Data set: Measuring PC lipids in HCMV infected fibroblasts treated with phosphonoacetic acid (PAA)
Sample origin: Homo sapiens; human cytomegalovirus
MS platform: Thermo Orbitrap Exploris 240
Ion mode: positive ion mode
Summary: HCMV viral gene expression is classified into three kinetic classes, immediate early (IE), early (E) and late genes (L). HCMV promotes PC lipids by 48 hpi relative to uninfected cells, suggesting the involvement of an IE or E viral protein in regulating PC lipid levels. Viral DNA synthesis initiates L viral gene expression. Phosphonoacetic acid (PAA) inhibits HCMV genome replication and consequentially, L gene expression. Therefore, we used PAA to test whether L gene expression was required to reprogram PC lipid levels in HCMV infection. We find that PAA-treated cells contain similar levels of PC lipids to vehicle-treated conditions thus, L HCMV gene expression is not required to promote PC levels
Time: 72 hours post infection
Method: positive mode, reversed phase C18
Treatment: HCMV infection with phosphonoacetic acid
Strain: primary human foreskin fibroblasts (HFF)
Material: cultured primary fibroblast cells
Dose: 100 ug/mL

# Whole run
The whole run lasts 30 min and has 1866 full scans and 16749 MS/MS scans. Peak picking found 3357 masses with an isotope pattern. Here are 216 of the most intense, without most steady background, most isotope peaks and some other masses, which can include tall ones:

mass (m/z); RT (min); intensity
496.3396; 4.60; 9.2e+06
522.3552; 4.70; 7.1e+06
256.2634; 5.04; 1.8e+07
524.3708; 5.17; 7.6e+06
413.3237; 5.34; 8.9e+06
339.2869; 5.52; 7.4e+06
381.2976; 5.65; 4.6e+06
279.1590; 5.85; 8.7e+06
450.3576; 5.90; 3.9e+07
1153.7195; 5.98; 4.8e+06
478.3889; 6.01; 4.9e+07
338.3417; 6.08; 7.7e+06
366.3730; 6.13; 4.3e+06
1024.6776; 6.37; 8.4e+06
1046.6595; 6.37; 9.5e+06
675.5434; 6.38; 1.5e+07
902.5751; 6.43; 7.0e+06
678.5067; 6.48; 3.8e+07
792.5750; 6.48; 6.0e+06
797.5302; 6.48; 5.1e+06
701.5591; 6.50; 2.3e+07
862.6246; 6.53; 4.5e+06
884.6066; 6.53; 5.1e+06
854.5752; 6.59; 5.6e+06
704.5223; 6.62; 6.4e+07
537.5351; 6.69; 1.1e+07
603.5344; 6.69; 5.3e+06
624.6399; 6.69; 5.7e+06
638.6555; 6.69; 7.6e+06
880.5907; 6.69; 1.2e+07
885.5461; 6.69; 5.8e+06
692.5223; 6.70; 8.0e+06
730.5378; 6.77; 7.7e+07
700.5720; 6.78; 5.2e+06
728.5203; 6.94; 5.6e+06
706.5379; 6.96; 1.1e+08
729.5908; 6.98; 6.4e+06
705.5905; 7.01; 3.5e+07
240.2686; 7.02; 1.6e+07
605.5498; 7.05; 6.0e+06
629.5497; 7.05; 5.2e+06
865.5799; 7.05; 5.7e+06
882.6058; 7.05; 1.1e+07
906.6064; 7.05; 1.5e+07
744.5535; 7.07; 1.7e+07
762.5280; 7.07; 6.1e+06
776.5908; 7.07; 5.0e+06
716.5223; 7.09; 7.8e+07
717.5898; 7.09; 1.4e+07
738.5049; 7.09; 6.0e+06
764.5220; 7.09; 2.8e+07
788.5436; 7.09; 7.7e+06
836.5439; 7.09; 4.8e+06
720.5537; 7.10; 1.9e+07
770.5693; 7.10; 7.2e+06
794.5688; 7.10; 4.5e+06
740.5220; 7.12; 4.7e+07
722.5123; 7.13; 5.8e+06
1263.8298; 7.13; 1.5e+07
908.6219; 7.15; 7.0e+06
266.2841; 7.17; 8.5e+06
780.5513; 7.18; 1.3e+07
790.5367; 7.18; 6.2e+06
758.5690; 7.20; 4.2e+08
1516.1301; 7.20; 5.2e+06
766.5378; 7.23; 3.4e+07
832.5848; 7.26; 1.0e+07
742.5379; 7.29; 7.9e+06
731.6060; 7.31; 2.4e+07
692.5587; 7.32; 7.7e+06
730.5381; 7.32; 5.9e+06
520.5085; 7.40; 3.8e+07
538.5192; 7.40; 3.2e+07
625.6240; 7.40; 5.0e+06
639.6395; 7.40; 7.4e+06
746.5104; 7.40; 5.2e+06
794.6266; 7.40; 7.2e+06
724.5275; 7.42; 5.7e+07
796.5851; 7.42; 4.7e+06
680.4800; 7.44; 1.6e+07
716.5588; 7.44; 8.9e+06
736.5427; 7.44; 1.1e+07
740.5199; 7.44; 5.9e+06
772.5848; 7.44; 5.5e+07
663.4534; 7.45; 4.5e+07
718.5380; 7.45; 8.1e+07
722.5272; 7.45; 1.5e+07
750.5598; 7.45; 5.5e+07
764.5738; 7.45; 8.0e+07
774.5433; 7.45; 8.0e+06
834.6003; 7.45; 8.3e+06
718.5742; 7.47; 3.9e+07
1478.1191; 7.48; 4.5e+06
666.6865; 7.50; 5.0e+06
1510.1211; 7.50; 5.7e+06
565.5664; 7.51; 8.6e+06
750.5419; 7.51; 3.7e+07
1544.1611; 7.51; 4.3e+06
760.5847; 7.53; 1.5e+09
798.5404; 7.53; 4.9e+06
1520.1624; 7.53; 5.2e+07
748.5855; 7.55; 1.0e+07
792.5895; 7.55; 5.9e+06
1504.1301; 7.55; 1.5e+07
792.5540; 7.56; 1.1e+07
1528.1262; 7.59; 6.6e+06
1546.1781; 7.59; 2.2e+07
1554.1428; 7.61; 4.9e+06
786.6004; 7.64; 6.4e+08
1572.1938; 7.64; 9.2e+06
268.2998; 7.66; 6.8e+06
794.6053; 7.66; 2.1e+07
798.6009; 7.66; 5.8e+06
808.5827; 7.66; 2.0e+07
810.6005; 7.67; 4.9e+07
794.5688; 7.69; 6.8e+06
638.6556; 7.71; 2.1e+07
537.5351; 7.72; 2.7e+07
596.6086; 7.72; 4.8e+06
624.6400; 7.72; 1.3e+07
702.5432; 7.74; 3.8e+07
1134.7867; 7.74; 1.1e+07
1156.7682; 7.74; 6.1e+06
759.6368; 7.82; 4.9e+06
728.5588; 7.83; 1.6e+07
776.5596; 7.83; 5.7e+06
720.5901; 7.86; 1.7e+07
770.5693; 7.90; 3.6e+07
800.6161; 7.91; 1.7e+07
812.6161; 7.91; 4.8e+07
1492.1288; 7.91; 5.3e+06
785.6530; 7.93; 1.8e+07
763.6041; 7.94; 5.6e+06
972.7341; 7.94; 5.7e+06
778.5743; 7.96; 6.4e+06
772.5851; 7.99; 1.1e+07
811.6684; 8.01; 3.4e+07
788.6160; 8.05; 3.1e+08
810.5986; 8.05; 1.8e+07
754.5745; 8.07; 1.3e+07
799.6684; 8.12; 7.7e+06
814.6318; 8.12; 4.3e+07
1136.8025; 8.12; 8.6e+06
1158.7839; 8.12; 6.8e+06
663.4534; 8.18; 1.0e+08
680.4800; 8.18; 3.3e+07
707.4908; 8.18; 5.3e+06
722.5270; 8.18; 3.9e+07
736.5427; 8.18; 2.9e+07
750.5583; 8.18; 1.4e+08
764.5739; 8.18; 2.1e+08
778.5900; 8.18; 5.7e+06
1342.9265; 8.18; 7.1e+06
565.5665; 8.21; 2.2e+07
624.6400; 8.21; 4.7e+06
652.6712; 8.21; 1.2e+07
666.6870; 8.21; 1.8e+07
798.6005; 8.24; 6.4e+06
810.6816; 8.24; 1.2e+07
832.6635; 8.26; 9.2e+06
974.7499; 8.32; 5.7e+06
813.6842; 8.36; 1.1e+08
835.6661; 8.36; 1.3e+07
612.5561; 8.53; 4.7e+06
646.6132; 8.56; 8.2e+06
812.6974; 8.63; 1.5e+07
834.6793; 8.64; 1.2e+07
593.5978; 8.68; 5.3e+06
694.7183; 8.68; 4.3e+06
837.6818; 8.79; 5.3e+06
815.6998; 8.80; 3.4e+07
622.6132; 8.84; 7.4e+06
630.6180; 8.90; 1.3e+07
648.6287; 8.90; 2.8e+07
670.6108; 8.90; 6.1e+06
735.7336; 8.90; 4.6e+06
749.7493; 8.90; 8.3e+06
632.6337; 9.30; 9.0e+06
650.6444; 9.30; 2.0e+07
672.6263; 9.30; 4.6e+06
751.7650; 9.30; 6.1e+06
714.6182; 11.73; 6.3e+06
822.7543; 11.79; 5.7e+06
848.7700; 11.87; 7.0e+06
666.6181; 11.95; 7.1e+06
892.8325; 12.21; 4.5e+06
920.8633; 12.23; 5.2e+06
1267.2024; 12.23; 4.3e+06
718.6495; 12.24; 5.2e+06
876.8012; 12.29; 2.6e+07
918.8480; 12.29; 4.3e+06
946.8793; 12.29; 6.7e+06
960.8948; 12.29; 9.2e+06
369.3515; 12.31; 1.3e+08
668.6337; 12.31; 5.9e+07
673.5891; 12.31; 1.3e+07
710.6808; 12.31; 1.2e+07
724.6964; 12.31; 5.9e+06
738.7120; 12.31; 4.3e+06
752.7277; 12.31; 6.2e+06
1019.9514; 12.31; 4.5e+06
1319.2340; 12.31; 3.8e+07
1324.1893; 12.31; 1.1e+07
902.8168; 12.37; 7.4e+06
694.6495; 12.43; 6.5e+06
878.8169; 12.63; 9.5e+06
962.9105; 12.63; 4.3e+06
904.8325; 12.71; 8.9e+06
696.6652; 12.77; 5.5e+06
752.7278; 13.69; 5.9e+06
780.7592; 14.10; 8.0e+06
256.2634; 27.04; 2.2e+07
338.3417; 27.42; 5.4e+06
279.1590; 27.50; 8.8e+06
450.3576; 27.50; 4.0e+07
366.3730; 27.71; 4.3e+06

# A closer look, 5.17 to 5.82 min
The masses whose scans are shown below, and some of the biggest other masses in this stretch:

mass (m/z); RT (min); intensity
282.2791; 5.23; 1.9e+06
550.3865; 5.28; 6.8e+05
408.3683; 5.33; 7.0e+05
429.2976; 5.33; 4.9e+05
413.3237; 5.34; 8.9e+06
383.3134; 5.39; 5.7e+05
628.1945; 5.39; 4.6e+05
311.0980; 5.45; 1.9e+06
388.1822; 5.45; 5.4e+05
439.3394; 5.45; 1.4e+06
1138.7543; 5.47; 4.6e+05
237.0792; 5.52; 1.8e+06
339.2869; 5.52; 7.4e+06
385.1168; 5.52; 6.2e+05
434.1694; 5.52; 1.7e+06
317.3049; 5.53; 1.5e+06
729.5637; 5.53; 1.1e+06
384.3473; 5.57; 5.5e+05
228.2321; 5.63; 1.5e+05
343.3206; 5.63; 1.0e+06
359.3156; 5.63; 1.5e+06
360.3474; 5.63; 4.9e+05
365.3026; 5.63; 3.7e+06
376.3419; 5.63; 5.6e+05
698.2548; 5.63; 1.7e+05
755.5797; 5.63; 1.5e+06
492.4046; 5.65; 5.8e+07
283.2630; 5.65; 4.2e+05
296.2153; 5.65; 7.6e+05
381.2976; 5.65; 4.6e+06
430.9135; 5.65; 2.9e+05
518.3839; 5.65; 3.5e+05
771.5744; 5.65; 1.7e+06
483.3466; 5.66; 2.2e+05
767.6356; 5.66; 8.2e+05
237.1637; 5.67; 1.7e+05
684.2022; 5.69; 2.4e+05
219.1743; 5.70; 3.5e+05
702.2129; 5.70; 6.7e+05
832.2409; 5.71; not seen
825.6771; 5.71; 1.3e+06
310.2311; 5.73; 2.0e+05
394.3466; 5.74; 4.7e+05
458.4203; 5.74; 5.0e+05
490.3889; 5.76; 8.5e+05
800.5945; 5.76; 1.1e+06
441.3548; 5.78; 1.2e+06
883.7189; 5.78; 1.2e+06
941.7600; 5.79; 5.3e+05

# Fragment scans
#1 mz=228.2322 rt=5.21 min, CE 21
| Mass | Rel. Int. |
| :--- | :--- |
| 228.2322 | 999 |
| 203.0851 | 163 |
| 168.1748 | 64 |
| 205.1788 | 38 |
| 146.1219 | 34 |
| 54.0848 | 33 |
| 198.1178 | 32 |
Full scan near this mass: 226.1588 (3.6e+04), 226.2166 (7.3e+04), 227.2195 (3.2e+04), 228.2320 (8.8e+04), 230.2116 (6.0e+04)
Best ion formula, uncertain: C14H30NO+. A better scan would help confirm this.

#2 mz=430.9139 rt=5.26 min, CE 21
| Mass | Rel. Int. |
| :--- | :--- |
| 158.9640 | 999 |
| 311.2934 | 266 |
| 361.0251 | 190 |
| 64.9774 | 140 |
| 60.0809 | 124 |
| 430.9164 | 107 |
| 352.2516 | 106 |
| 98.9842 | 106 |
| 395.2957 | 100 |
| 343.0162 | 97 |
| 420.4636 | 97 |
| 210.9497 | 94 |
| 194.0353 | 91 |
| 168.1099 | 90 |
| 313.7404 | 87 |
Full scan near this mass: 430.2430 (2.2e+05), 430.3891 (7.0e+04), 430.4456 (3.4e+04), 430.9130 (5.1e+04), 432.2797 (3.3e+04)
Likely salt cluster ion. A better scan would help confirm this. The spectrum may be mixed.

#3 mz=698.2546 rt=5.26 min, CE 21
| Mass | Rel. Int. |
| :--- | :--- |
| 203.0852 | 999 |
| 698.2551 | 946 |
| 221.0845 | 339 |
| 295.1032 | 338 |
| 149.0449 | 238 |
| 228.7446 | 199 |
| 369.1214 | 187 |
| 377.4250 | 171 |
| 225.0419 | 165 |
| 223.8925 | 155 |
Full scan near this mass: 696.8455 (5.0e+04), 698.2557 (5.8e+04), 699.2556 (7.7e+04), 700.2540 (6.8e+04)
Likely siloxane background ion. A better scan would help confirm this.

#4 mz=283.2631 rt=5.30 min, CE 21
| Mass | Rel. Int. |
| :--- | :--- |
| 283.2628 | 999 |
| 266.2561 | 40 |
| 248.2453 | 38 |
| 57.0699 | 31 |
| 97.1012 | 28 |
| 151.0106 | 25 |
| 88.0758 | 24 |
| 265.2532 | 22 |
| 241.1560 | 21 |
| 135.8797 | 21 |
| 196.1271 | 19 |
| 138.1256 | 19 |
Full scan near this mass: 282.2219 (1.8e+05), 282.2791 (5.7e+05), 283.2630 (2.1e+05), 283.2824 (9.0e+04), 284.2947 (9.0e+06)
Ion C18H35O2+, likely [M+H]+ of C18H34O2; structure open.

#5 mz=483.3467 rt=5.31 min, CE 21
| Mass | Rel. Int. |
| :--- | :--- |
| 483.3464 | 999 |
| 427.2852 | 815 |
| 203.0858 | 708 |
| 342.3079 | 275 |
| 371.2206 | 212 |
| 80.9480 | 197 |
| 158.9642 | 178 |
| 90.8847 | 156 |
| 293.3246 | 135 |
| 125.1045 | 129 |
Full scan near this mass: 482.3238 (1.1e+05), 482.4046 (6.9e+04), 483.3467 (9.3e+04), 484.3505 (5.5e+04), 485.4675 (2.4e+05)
Best ion formula, uncertain: C31H47O4+. A better scan would help confirm this.
Fragment ions: 203.0858 C16H11+; 371.2206 C23H31O4+; 427.2852 C27H39O4+ (C4H8 lost); 483.3464 C31H47O4+ (precursor)

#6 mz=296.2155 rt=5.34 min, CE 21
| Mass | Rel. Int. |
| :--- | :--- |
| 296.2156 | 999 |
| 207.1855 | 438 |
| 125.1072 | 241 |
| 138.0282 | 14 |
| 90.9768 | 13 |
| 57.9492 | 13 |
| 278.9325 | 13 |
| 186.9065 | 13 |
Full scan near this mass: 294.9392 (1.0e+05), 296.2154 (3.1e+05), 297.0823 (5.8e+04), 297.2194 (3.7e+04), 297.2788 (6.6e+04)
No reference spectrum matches. Ranked ion formulas (unconfirmed): C16H30N3S+ 0.66. Under C16H30N3S+: fragment formulas: 207.1855 C13H23N2+, 125.1072 C7H13N2+.

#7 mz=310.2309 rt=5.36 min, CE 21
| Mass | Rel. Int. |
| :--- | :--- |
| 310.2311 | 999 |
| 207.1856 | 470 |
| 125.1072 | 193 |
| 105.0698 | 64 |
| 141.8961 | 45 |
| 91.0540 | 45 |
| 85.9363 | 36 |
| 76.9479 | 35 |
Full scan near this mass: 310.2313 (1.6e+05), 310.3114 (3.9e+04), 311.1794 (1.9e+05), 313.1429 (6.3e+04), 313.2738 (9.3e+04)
Best ion formula, uncertain: C17H32N3S+. A better scan would help confirm this.
Fragment ions: 91.0540 C7H7+; 105.0698 C8H9+; 125.1072 C7H13N2+; 207.1856 C13H23N2+; 310.2311 C17H32N3S+ (precursor)

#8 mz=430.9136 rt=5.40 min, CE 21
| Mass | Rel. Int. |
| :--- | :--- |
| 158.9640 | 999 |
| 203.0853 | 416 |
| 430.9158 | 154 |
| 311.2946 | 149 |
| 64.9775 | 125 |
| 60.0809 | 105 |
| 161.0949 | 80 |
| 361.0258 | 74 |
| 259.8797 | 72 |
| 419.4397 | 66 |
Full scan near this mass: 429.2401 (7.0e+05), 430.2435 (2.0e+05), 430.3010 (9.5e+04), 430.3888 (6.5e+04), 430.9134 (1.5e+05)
Likely salt cluster ion. A better scan would help confirm this. The spectrum may be mixed.

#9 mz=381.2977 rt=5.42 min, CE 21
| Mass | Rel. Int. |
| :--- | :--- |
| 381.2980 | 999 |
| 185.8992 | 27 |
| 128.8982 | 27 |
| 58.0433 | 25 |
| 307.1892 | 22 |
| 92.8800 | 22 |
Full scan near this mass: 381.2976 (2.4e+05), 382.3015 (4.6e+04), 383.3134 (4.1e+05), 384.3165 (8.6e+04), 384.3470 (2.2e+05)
Ion formula C21H42NaO4+; adduct and structure open. This ion alone may not settle the call.

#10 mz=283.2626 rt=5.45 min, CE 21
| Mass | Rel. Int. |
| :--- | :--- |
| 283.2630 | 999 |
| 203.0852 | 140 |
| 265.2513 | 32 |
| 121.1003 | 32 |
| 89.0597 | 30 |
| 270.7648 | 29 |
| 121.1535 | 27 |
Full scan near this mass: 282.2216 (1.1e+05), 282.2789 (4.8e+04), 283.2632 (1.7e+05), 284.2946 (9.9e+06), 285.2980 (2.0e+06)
Best ion formula, uncertain: C18H35O2+. A better scan would help confirm this.

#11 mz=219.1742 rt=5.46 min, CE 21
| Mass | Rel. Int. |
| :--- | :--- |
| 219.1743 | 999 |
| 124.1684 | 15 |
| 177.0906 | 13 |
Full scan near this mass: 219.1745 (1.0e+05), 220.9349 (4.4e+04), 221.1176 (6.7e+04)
Ion formula C15H23O+; adduct and structure open. A better scan would help confirm this.

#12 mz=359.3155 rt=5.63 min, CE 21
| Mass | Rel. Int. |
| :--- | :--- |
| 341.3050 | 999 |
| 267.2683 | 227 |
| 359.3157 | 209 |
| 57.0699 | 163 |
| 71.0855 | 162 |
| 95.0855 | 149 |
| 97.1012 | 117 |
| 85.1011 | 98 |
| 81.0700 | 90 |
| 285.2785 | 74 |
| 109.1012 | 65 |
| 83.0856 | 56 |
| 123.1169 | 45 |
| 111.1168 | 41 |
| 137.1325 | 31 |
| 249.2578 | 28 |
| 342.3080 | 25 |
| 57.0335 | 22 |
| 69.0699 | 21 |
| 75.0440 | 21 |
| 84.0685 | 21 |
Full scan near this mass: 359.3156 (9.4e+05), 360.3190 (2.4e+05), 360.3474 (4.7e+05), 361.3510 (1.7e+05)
This mass peaks at the same time as that of scan 9, and together they fit one molecule, C21H42O4, as [M+Na]+ there and [M+H]+ here. Lipid MG 18:0 (C21H42O4, [M+H]+), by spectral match. Branching and the place of the chain on the backbone are not determined. Belongs to monoacylglycerol.
Fragment ions: 57.0335 C3H5O+; 57.0699 C4H9+; 69.0699 C5H9+; 71.0855 C5H11+; 75.0440 C3H7O2+; 81.0700 C6H9+; 83.0856 C6H11+; 85.1011 C6H13+; 95.0855 C7H11+; 97.1012 C7H13+; 109.1012 C8H13+; 111.1168 C8H15+; 123.1169 C9H15+; 137.1325 C10H17+; 249.2578 C18H33+; 267.2683 C18H35O+ (C3H8O3 lost); 285.2785 C18H37O2+ (C3H6O2 lost); 341.3050 C21H41O3+ (H2O lost); 359.3157 C21H43O4+ (precursor)

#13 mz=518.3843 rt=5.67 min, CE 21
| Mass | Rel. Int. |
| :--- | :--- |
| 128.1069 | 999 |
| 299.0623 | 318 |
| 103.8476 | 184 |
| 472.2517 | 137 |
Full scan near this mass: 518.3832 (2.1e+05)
Best ion formula, uncertain: C31H52NO5+.
Fragment ions: 128.1069 C7H14NO+

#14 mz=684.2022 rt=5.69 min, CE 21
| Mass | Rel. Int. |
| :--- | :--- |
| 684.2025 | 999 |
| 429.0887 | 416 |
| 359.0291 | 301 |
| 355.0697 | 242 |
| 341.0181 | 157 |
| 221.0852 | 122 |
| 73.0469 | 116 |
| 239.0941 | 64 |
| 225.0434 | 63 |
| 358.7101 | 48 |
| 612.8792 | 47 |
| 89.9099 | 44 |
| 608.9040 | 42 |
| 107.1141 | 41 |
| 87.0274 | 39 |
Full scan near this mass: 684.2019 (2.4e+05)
Likely siloxane background ion.

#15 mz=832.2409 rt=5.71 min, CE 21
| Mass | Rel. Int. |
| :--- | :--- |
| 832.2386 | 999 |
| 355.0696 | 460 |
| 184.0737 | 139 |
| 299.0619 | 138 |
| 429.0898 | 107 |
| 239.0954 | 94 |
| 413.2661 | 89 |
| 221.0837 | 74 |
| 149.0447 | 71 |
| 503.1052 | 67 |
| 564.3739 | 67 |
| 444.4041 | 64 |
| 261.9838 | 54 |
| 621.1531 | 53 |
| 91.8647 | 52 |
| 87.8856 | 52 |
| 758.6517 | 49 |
Likely siloxane background ion. A better scan would help confirm this.

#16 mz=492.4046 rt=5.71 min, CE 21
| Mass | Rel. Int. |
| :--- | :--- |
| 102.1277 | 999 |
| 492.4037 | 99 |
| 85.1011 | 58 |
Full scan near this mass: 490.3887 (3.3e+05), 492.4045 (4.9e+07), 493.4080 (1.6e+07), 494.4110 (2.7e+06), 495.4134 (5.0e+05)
Best ion formula, uncertain: C30H54NO4+.
Fragment ions: 85.1011 C6H13+; 102.1277 C6H16N+; 492.4037 C30H54NO4+ (precursor)

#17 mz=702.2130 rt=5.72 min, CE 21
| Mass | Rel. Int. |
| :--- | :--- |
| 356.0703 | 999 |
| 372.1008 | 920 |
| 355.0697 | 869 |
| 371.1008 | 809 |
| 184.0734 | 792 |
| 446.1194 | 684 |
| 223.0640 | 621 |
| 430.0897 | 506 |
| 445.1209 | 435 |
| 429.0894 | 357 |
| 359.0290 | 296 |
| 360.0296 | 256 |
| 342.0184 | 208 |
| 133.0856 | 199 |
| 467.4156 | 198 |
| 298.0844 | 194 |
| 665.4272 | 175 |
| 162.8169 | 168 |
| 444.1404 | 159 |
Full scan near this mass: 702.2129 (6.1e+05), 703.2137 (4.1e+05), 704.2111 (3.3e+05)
Likely siloxane background ion. A better scan would help confirm this.

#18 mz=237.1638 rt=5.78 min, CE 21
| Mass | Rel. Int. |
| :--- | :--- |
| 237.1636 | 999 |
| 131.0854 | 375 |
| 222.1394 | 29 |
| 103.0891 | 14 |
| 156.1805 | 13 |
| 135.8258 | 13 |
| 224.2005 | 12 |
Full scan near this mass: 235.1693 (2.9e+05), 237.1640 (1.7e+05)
Ion formula C18H21+; adduct and structure open.
Fragment ions: 131.0854 C10H11+; 237.1636 C18H21+ (precursor)

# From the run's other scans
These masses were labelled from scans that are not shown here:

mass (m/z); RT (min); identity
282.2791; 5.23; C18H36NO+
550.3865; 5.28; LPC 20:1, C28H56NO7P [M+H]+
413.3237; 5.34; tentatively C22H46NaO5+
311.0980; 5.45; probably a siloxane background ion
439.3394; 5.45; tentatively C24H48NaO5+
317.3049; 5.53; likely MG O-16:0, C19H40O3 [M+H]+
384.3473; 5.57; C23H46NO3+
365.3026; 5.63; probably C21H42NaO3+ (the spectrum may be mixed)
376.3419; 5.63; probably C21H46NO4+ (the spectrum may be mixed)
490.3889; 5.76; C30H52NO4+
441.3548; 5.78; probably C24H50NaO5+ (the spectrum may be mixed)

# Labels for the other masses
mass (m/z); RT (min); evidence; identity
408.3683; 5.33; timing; probably [M+NH4]+ of the molecule that gives 413.3237 (tentatively C22H46O5)
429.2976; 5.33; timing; probably [M+K]+ of the molecule that gives 413.3237 (tentatively C22H46O5)
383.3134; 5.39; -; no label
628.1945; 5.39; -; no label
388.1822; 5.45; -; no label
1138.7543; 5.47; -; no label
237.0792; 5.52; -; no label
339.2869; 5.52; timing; probably [M+Na]+ of the molecule that gives 317.3049 (likely MG O-16:0)
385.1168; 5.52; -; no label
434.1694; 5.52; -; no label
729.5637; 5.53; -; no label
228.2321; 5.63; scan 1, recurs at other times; tentatively C14H30NO+ (perhaps background, or a peak's tail)
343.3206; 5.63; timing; probably [M+H]+ of the molecule that gives 365.3026 (C21H42O3)
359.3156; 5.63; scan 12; putatively MG 18:0, C21H42O4 [M+H]+
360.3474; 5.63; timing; probably [M+NH4]+ of the molecule that gives 365.3026 (C21H42O3)
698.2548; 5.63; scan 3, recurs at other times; probably a siloxane background ion (perhaps background, or a peak's tail)
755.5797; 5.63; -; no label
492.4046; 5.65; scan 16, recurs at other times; tentatively C30H54NO4+ (perhaps background, or a peak's tail)
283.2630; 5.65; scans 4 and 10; probably C18H34O2 [M+H]+
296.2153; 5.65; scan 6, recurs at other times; no label (perhaps background, or a peak's tail)
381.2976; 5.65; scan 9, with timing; probably [M+Na]+ of the molecule that gives 359.3156 (putatively MG 18:0)
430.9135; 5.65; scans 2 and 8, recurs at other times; probably a salt cluster ion (perhaps background, or a peak's tail)
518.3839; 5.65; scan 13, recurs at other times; tentatively C31H52NO5+ (perhaps background, or a peak's tail)
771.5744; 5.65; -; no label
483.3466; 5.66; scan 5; tentatively C31H47O4+
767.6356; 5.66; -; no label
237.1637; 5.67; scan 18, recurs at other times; C18H21+ (perhaps background, or a peak's tail)
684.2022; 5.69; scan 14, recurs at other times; probably a siloxane background ion (perhaps background, or a peak's tail)
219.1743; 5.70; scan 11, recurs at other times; probably C15H23O+ (perhaps background, or a peak's tail)
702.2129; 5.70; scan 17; probably a siloxane background ion
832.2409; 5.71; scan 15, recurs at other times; probably a siloxane background ion (not in the survey scan, so doubtful) (perhaps background, or a peak's tail)
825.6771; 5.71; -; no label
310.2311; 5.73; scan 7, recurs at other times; tentatively C17H32N3S+ (perhaps background, or a peak's tail)
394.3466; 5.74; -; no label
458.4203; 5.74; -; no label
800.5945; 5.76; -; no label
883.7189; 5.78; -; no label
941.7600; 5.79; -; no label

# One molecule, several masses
- At 5.34 min, 3 masses probably come from one molecule, C22H46O5: 413.3237 [M+Na]+, 408.3683 [M+NH4]+ and 429.2976 [M+K]+.
- At 5.53 min, 2 masses probably come from one molecule, likely MG O-16:0 (C19H40O3): 317.3049 [M+H]+ and 339.2869 [M+Na]+.
- At 5.63 min, 2 masses probably come from one molecule, putatively MG 18:0 (C21H42O4): 359.3156 [M+H]+ and 381.2976 [M+Na]+.
- At 5.63 min, 3 masses probably come from one molecule, C21H42O3: 365.3026 [M+Na]+, 343.3206 [M+H]+ and 360.3474 [M+NH4]+.